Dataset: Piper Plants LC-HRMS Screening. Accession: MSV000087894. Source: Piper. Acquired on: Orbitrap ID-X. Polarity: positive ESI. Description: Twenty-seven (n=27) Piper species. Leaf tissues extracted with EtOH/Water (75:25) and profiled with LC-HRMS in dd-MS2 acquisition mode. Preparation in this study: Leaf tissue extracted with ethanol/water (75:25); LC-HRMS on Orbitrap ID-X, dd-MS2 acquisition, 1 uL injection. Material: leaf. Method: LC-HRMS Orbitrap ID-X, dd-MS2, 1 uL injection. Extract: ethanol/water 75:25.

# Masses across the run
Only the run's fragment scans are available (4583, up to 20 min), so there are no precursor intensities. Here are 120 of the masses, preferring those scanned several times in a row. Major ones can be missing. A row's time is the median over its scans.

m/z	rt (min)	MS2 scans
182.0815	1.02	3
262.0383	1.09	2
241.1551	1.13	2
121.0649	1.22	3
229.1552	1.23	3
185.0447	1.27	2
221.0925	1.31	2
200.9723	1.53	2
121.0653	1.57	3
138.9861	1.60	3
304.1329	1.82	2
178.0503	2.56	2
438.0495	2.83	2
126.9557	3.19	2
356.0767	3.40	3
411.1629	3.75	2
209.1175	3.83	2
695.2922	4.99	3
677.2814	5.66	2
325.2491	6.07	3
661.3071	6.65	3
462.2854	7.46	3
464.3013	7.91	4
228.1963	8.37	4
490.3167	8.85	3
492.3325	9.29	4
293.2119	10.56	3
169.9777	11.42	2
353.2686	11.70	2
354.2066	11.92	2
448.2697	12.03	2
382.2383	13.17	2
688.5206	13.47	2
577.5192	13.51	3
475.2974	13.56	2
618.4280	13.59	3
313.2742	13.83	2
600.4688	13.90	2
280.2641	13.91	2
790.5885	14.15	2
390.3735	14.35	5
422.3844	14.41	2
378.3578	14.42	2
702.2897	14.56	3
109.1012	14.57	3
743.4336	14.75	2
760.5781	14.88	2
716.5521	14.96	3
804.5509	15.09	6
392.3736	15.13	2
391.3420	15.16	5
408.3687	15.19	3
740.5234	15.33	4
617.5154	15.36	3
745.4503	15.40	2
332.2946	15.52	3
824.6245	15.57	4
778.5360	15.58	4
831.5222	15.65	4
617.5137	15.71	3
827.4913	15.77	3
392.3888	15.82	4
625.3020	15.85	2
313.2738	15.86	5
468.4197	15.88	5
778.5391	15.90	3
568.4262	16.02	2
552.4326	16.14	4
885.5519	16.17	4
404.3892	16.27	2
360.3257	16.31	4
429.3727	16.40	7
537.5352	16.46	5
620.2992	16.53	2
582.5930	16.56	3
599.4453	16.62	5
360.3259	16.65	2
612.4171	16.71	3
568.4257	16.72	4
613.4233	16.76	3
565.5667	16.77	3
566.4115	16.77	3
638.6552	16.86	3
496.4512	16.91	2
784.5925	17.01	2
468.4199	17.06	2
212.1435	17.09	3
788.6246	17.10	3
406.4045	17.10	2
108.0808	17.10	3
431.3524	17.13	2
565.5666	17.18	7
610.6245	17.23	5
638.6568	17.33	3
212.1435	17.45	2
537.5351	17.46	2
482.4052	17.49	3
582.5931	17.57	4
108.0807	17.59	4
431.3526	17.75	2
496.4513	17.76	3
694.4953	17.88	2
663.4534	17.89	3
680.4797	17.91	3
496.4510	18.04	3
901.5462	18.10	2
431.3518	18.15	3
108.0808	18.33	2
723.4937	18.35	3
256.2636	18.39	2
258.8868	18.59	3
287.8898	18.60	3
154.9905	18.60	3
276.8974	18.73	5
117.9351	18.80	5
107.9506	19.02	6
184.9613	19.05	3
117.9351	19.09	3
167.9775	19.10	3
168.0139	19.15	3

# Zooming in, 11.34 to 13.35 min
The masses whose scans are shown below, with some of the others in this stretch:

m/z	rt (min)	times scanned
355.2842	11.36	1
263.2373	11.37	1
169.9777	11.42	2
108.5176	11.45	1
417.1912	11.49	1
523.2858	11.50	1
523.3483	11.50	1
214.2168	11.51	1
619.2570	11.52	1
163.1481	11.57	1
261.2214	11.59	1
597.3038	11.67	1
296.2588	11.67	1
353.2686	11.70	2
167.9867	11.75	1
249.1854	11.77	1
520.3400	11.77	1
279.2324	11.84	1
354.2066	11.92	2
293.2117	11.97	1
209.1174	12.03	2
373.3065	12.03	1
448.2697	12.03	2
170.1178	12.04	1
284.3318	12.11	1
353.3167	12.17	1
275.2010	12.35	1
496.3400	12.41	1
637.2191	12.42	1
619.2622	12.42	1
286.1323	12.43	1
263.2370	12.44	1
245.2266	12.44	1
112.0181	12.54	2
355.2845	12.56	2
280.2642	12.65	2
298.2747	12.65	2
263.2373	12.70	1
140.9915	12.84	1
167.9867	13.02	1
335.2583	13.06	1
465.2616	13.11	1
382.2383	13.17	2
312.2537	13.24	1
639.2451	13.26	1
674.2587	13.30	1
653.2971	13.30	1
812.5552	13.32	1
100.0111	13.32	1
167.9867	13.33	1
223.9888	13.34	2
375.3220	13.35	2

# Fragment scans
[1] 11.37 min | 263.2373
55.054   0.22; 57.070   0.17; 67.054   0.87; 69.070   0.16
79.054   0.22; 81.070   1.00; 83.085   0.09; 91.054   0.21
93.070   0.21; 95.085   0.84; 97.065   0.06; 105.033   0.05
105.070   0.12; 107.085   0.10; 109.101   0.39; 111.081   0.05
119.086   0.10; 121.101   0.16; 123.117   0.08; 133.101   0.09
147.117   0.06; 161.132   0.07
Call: Composition C18H31O+; not identified further. Confidence 1.00. Likely class: Fatty Acyls.
Annotated peaks: m/z 55.054 C4H7+; m/z 57.070 C4H9+; m/z 67.054 C5H7+; m/z 69.070 C5H9+; m/z 79.054 C6H7+; m/z 81.070 C6H9+; m/z 83.085 C6H11+; m/z 91.054 C7H7+; m/z 93.070 C7H9+; m/z 95.085 C7H11+; m/z 97.065 C6H9O+; m/z 105.070 C8H9+; m/z 107.085 C8H11+; m/z 109.101 C8H13+; m/z 111.081 C7H11O+; m/z 119.086 C9H11+; m/z 121.101 C9H13+; m/z 123.117 C9H15+; m/z 133.101 C10H13+; m/z 147.117 C11H15+; m/z 161.132 C12H17+

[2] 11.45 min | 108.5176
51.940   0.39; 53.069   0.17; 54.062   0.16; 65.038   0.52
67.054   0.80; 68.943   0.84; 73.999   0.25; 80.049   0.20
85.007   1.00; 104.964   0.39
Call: No annotation.

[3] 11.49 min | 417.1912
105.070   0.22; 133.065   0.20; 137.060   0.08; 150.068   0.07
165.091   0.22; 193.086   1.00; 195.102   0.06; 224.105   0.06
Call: Composition C23H29O7+; not identified further. Confidence 1.00.
Annotated peaks: m/z 105.070 C8H9+; m/z 133.065 C9H9O+; m/z 137.060 C8H9O2+; m/z 165.091 C10H13O2+; m/z 193.086 C11H13O3+; m/z 195.102 C11H15O3+

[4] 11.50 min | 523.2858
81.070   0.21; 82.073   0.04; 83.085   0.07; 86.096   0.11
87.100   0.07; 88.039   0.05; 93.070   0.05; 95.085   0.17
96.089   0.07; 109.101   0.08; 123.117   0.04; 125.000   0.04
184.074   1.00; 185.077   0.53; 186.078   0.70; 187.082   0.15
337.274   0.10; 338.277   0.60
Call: Ion formula probably C24H45NO9P+. The selected precursor is its M+1 isotope peak.

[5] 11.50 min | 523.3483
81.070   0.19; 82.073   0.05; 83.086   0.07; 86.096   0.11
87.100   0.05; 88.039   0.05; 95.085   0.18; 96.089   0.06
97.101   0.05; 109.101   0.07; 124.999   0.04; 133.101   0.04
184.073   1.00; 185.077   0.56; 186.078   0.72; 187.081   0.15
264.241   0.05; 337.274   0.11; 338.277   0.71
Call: Fragments with one fitting formula: 109.101 C8H13+, 95.085 C7H11+, 88.039 C3H6NO2+, 86.096 C5H12N+, 83.086 C6H11+, 81.070 C6H9+.

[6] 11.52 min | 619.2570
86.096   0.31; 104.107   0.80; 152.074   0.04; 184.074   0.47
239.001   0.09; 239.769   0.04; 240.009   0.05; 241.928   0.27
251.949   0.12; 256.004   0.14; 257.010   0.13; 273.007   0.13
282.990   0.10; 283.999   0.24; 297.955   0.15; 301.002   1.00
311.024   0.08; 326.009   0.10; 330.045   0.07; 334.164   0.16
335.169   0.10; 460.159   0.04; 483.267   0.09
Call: Fragments with one fitting formula: 104.107 C5H14NO+, 86.096 C5H12N+. Commonly read as 104.107 (choline), though other structures fit.

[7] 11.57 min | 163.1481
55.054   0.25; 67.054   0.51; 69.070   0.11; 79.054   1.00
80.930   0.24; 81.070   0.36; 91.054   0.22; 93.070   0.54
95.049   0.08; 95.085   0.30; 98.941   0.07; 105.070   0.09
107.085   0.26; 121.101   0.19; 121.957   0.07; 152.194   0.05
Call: Composition C12H19+; not identified further. Confidence 0.99.
Annotated peaks: m/z 55.054 C4H7+; m/z 67.054 C5H7+ loss of C7H12; m/z 69.070 C5H9+ loss of C7H10; m/z 79.054 C6H7+ loss of C6H12; m/z 81.070 C6H9+ loss of C6H10; m/z 91.054 C7H7+ loss of C5H12; m/z 93.070 C7H9+ loss of C5H10; m/z 95.085 C7H11+ loss of C5H8; m/z 105.070 C8H9+ loss of C4H10; m/z 107.085 C8H11+ loss of C4H8; m/z 121.101 C9H13+ loss of C3H6

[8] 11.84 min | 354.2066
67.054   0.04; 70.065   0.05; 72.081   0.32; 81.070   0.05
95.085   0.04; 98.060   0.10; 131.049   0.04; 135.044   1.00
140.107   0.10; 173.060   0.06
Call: Composition C22H28NO3+; not identified further. Confidence 1.00. Likely class: Benzodioxoles.
Annotated peaks: m/z 67.054 C5H7+; m/z 70.065 C4H8N+; m/z 72.081 C4H10N+; m/z 81.070 C6H9+; m/z 95.085 C7H11+; m/z 98.060 C5H8NO+; m/z 131.049 C9H7O+; m/z 135.044 C8H7O2+; m/z 140.107 C8H14NO+; m/z 173.060 C11H9O2+

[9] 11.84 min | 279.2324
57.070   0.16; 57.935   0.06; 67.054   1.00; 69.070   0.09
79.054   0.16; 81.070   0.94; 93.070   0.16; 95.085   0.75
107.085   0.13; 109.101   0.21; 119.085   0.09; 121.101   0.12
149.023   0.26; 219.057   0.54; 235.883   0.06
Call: Composition C18H31O2+; not identified further. Confidence 0.99. Likely class: Fatty Acyls.
Annotated peaks: m/z 57.070 C4H9+; m/z 67.054 C5H7+; m/z 69.070 C5H9+; m/z 79.054 C6H7+; m/z 81.070 C6H9+; m/z 93.070 C7H9+; m/z 95.085 C7H11+; m/z 107.085 C8H11+; m/z 109.101 C8H13+; m/z 119.085 C9H11+; m/z 121.101 C9H13+

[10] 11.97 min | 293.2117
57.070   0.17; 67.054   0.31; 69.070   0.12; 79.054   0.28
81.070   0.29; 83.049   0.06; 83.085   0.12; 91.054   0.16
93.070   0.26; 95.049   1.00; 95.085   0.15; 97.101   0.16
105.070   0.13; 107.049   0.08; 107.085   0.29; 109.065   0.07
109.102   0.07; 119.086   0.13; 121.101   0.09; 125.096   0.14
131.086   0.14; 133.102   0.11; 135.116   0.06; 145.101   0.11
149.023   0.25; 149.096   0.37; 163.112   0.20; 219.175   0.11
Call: Formula only (level 4): ion C18H29O3+; adduct uncertain.
Annotated peaks: m/z 57.070 C4H9+; m/z 67.054 C5H7+; m/z 69.070 C5H9+; m/z 79.054 C6H7+; m/z 81.070 C6H9+; m/z 83.049 C5H7O+; m/z 83.085 C6H11+; m/z 91.054 C7H7+; m/z 93.070 C7H9+; m/z 95.049 C6H7O+; m/z 95.085 C7H11+; m/z 97.101 C7H13+; m/z 105.070 C8H9+; m/z 107.049 C7H7O+; m/z 107.085 C8H11+; m/z 109.065 C7H9O+; m/z 109.102 C8H13+; m/z 119.086 C9H11+; m/z 121.101 C9H13+; m/z 125.096 C8H13O+; m/z 131.086 C10H11+; m/z 133.102 C10H13+; m/z 135.116 C10H15+; m/z 145.101 C11H13+; m/z 149.096 C10H13O+; m/z 163.112 C11H15O+; m/z 219.175 C15H23O+ loss of C3H6O2

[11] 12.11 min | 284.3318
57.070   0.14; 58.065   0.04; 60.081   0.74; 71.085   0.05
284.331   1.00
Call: Ion C19H42N+, likely [M]+ of C19H42N; structure open. Confidence 1.00. Likely class: Organonitrogen compounds.
Annotated peaks: m/z 57.070 C4H9+; m/z 58.065 C3H8N+; m/z 60.081 C3H10N+; m/z 71.085 C5H11+; m/z 284.331 C19H42N+ (precursor)
Candidates for C19H42N [M]+, with the chance of each: cetrimonium, CCCCCCCCCCCCCCCC[N+](C)(C)C 18%; not listed 82%

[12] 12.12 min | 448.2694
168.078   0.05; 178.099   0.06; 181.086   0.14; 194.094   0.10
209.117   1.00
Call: Ion formula probably C25H38NO6+. Confidence 0.57.
Annotated peaks: m/z 181.086 C10H13O3+; m/z 194.094 C11H14O3+•; m/z 209.117 C12H17O3+

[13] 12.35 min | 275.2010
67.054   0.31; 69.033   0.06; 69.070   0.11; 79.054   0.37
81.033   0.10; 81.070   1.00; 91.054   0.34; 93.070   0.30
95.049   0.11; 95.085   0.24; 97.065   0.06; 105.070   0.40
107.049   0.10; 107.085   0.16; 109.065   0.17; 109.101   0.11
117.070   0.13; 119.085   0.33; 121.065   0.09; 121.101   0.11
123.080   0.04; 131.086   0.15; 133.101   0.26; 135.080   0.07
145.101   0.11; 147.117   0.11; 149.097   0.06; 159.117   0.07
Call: Composition C18H27O2+; not identified further. Confidence 1.00. Likely class: Fatty Acyls.
Annotated peaks: m/z 67.054 C5H7+; m/z 69.033 C4H5O+; m/z 69.070 C5H9+; m/z 79.054 C6H7+; m/z 81.033 C5H5O+; m/z 81.070 C6H9+; m/z 91.054 C7H7+; m/z 93.070 C7H9+; m/z 95.049 C6H7O+; m/z 95.085 C7H11+; m/z 97.065 C6H9O+; m/z 105.070 C8H9+; m/z 107.049 C7H7O+; m/z 107.085 C8H11+; m/z 109.065 C7H9O+; m/z 109.101 C8H13+; m/z 117.070 C9H9+; m/z 119.085 C9H11+; m/z 121.065 C8H9O+; m/z 121.101 C9H13+; m/z 123.080 C8H11O+; m/z 131.086 C10H11+; m/z 133.101 C10H13+; m/z 135.080 C9H11O+; m/z 145.101 C11H13+; m/z 147.117 C11H15+; m/z 149.097 C10H13O+; m/z 159.117 C12H15+

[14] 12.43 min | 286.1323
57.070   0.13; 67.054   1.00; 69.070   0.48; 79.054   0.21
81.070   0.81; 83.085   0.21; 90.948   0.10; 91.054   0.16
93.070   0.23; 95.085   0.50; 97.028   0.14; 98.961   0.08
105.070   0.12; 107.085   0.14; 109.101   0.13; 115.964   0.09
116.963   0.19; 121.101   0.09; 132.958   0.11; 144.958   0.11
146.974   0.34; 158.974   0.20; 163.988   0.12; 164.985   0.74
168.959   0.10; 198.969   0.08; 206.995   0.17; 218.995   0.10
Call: Fragments with one fitting formula: 121.101 C9H13+, 109.101 C8H13+, 107.085 C8H11+, 105.070 C8H9+, 97.028 C5H5O2+, 95.085 C7H11+, 93.070 C7H9+, 91.054 C7H7+, 83.085 C6H11+, 81.070 C6H9+, 79.054 C6H7+, 69.070 C5H9+, 67.054 C5H7+, 57.070 C4H9+. Commonly read as 91.054 (benzyl or tropylium), though other structures fit.

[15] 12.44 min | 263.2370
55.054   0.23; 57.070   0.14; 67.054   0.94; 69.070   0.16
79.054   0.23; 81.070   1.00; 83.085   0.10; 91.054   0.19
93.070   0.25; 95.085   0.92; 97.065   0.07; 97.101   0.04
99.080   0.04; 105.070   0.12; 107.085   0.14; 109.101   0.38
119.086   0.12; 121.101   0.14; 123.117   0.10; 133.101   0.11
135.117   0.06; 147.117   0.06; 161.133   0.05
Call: Composition C18H31O+; not identified further. Confidence 1.00. Likely class: Fatty Acyls.
Annotated peaks: m/z 55.054 C4H7+; m/z 57.070 C4H9+; m/z 67.054 C5H7+; m/z 69.070 C5H9+; m/z 79.054 C6H7+; m/z 81.070 C6H9+; m/z 83.085 C6H11+; m/z 91.054 C7H7+; m/z 93.070 C7H9+; m/z 95.085 C7H11+; m/z 97.065 C6H9O+; m/z 97.101 C7H13+; m/z 99.080 C6H11O+; m/z 105.070 C8H9+; m/z 107.085 C8H11+; m/z 109.101 C8H13+; m/z 119.086 C9H11+; m/z 121.101 C9H13+; m/z 123.117 C9H15+; m/z 133.101 C10H13+; m/z 135.117 C10H15+; m/z 147.117 C11H15+; m/z 161.133 C12H17+

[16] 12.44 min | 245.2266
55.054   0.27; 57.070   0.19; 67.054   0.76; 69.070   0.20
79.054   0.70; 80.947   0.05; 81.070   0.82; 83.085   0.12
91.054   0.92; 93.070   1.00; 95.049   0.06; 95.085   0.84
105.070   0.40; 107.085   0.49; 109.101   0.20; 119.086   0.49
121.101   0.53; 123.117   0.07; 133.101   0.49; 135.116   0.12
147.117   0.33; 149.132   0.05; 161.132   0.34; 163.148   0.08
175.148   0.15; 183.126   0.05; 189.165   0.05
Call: Composition C18H29+; not identified further. Confidence 1.00.
Annotated peaks: m/z 55.054 C4H7+; m/z 57.070 C4H9+; m/z 67.054 C5H7+; m/z 69.070 C5H9+; m/z 79.054 C6H7+; m/z 81.070 C6H9+; m/z 83.085 C6H11+; m/z 91.054 C7H7+; m/z 93.070 C7H9+; m/z 95.085 C7H11+; m/z 105.070 C8H9+; m/z 107.085 C8H11+; m/z 109.101 C8H13+; m/z 119.086 C9H11+; m/z 121.101 C9H13+; m/z 123.117 C9H15+; m/z 133.101 C10H13+; m/z 135.116 C10H15+; m/z 147.117 C11H15+ loss of C7H14; m/z 149.132 C11H17+ loss of C7H12; m/z 161.132 C12H17+ loss of C6H12; m/z 163.148 C12H19+ loss of C6H10; m/z 175.148 C13H19+ loss of C5H10

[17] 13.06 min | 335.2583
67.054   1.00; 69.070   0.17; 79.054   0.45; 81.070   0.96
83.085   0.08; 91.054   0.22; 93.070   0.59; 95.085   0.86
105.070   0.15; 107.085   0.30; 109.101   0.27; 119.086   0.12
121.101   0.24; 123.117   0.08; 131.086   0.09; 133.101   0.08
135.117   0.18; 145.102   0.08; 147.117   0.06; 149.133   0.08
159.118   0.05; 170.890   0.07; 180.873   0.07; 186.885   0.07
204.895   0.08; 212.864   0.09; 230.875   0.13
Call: A weak lead: MG 18:3, C21H36O4, [M+H-H2O]+. Confidence 0.67.
Annotated peaks: m/z 67.054 C5H7+; m/z 69.070 C5H9+; m/z 79.054 C6H7+; m/z 81.070 C6H9+; m/z 83.085 C6H11+; m/z 91.054 C7H7+; m/z 93.070 C7H9+; m/z 95.085 C7H11+; m/z 105.070 C8H9+; m/z 107.085 C8H11+; m/z 109.101 C8H13+; m/z 119.086 C9H11+; m/z 121.101 C9H13+; m/z 123.117 C9H15+; m/z 131.086 C10H11+; m/z 133.101 C10H13+; m/z 135.117 C10H15+; m/z 145.102 C11H13+; m/z 147.117 C11H15+; m/z 149.133 C11H17+; m/z 159.118 C12H15+

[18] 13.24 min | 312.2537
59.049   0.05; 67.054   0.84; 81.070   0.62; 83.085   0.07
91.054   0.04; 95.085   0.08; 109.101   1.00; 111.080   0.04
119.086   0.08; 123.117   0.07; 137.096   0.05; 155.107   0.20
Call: Composition C18H34NO3+; not identified further. Confidence 0.99.
Annotated peaks: m/z 59.049 C3H7O+; m/z 67.054 C5H7+; m/z 81.070 C6H9+; m/z 83.085 C6H11+; m/z 91.054 C7H7+; m/z 95.085 C7H11+; m/z 109.101 C8H13+; m/z 111.080 C7H11O+; m/z 119.086 C9H11+; m/z 123.117 C9H15+; m/z 137.096 C9H13O+; m/z 155.107 C9H15O2+

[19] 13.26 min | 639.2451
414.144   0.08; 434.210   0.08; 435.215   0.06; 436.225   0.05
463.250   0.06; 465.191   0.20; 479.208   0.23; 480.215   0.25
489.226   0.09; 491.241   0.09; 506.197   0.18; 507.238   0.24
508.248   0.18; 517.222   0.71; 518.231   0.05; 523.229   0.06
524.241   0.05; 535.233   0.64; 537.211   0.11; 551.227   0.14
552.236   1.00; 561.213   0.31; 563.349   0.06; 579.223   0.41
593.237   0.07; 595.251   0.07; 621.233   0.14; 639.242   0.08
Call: Ion C35H35N4O8+, likely [M+H]+ of C35H34N4O8; structure open. Confidence 0.94.
Annotated peaks: m/z 414.144 C24H20N3O4+; m/z 434.210 C30H28NO2+; m/z 435.215 C27H31O5+; m/z 479.208 C29H27N4O3+; m/z 506.197 C32H28NO5+; m/z 508.248 C33H34NO4+; m/z 518.231 C34H32NO4+; m/z 537.211 C31H29N4O5+; m/z 551.227 C32H31N4O5+ loss of C3H4O3; m/z 561.213 C33H29N4O5+ loss of C2H6O3; m/z 579.223 C33H31N4O6+ loss of C2H4O2; m/z 593.237 C34H33N4O6+ loss of CH2O2; m/z 621.233 C35H33N4O7+ loss of H2O; m/z 639.242 C35H35N4O8+ (precursor)

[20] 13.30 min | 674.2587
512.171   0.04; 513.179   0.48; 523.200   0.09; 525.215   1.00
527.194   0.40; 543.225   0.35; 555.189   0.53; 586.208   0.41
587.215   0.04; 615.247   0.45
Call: Candidate ion formulas, none certain: C37H40NO11+ 0.09.

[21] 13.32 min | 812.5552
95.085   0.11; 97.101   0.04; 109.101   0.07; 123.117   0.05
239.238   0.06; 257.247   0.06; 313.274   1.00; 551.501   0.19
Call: Fragments are those of a sulfoquinovosyldiacylglycerol. Mass fits SQDG 16:0_16:0, C41H78O12S, as [M+NH4]+. Branching and the place of the chain on the backbone are not determined.
Annotated peaks: m/z 95.085 C7H11+; m/z 97.101 C7H13+; m/z 109.101 C8H13+; m/z 123.117 C9H15+; m/z 257.247 C16H33O2+; m/z 313.274 C19H37O3+; m/z 551.501 C35H67O4+

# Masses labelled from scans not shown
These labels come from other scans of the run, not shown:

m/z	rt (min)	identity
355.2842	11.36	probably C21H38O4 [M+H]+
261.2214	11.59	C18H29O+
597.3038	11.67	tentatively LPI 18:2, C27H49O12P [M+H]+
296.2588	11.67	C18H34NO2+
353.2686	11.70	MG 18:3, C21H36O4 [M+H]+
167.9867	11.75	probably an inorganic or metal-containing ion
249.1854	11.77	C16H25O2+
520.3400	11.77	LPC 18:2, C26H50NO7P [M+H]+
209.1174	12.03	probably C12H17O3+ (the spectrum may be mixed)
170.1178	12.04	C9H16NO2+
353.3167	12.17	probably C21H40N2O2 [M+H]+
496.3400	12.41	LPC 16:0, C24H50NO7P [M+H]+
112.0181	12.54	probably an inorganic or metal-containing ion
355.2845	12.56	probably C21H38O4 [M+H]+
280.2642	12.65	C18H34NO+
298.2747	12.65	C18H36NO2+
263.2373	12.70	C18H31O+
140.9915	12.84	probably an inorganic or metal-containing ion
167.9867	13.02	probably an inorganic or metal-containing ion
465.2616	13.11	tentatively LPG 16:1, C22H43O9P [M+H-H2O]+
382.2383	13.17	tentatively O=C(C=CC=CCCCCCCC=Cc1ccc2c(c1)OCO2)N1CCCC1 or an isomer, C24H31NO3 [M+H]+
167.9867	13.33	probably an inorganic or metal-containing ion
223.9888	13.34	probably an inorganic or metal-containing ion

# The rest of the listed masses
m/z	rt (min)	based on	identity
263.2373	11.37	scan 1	C18H31O+
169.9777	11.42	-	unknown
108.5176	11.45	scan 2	unknown
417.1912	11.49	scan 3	C23H29O7+
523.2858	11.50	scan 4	perhaps an isotope peak of C24H45NO9P+
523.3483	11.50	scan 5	unknown
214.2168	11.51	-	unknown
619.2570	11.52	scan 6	unknown
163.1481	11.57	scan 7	C12H19+
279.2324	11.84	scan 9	C18H31O2+
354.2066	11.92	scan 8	C22H28NO3+
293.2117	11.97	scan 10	C18H29O3+
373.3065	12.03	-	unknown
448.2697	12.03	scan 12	tentatively C25H38NO6+
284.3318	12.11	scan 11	probably C19H42N [M]+
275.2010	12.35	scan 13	C18H27O2+
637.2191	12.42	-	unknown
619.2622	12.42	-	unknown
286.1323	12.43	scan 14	unknown
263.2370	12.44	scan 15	C18H31O+
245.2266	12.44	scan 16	C18H29+
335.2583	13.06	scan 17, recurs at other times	tentatively MG 18:3, C21H36O4 [M+H-H2O]+ (perhaps background, or a peak's tail)
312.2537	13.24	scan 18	C18H34NO3+
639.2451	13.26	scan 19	probably C35H34N4O8 [M+H]+
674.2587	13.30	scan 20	unknown
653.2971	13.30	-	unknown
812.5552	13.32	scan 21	SQDG 16:0_16:0, C41H78O12S [M+NH4]+
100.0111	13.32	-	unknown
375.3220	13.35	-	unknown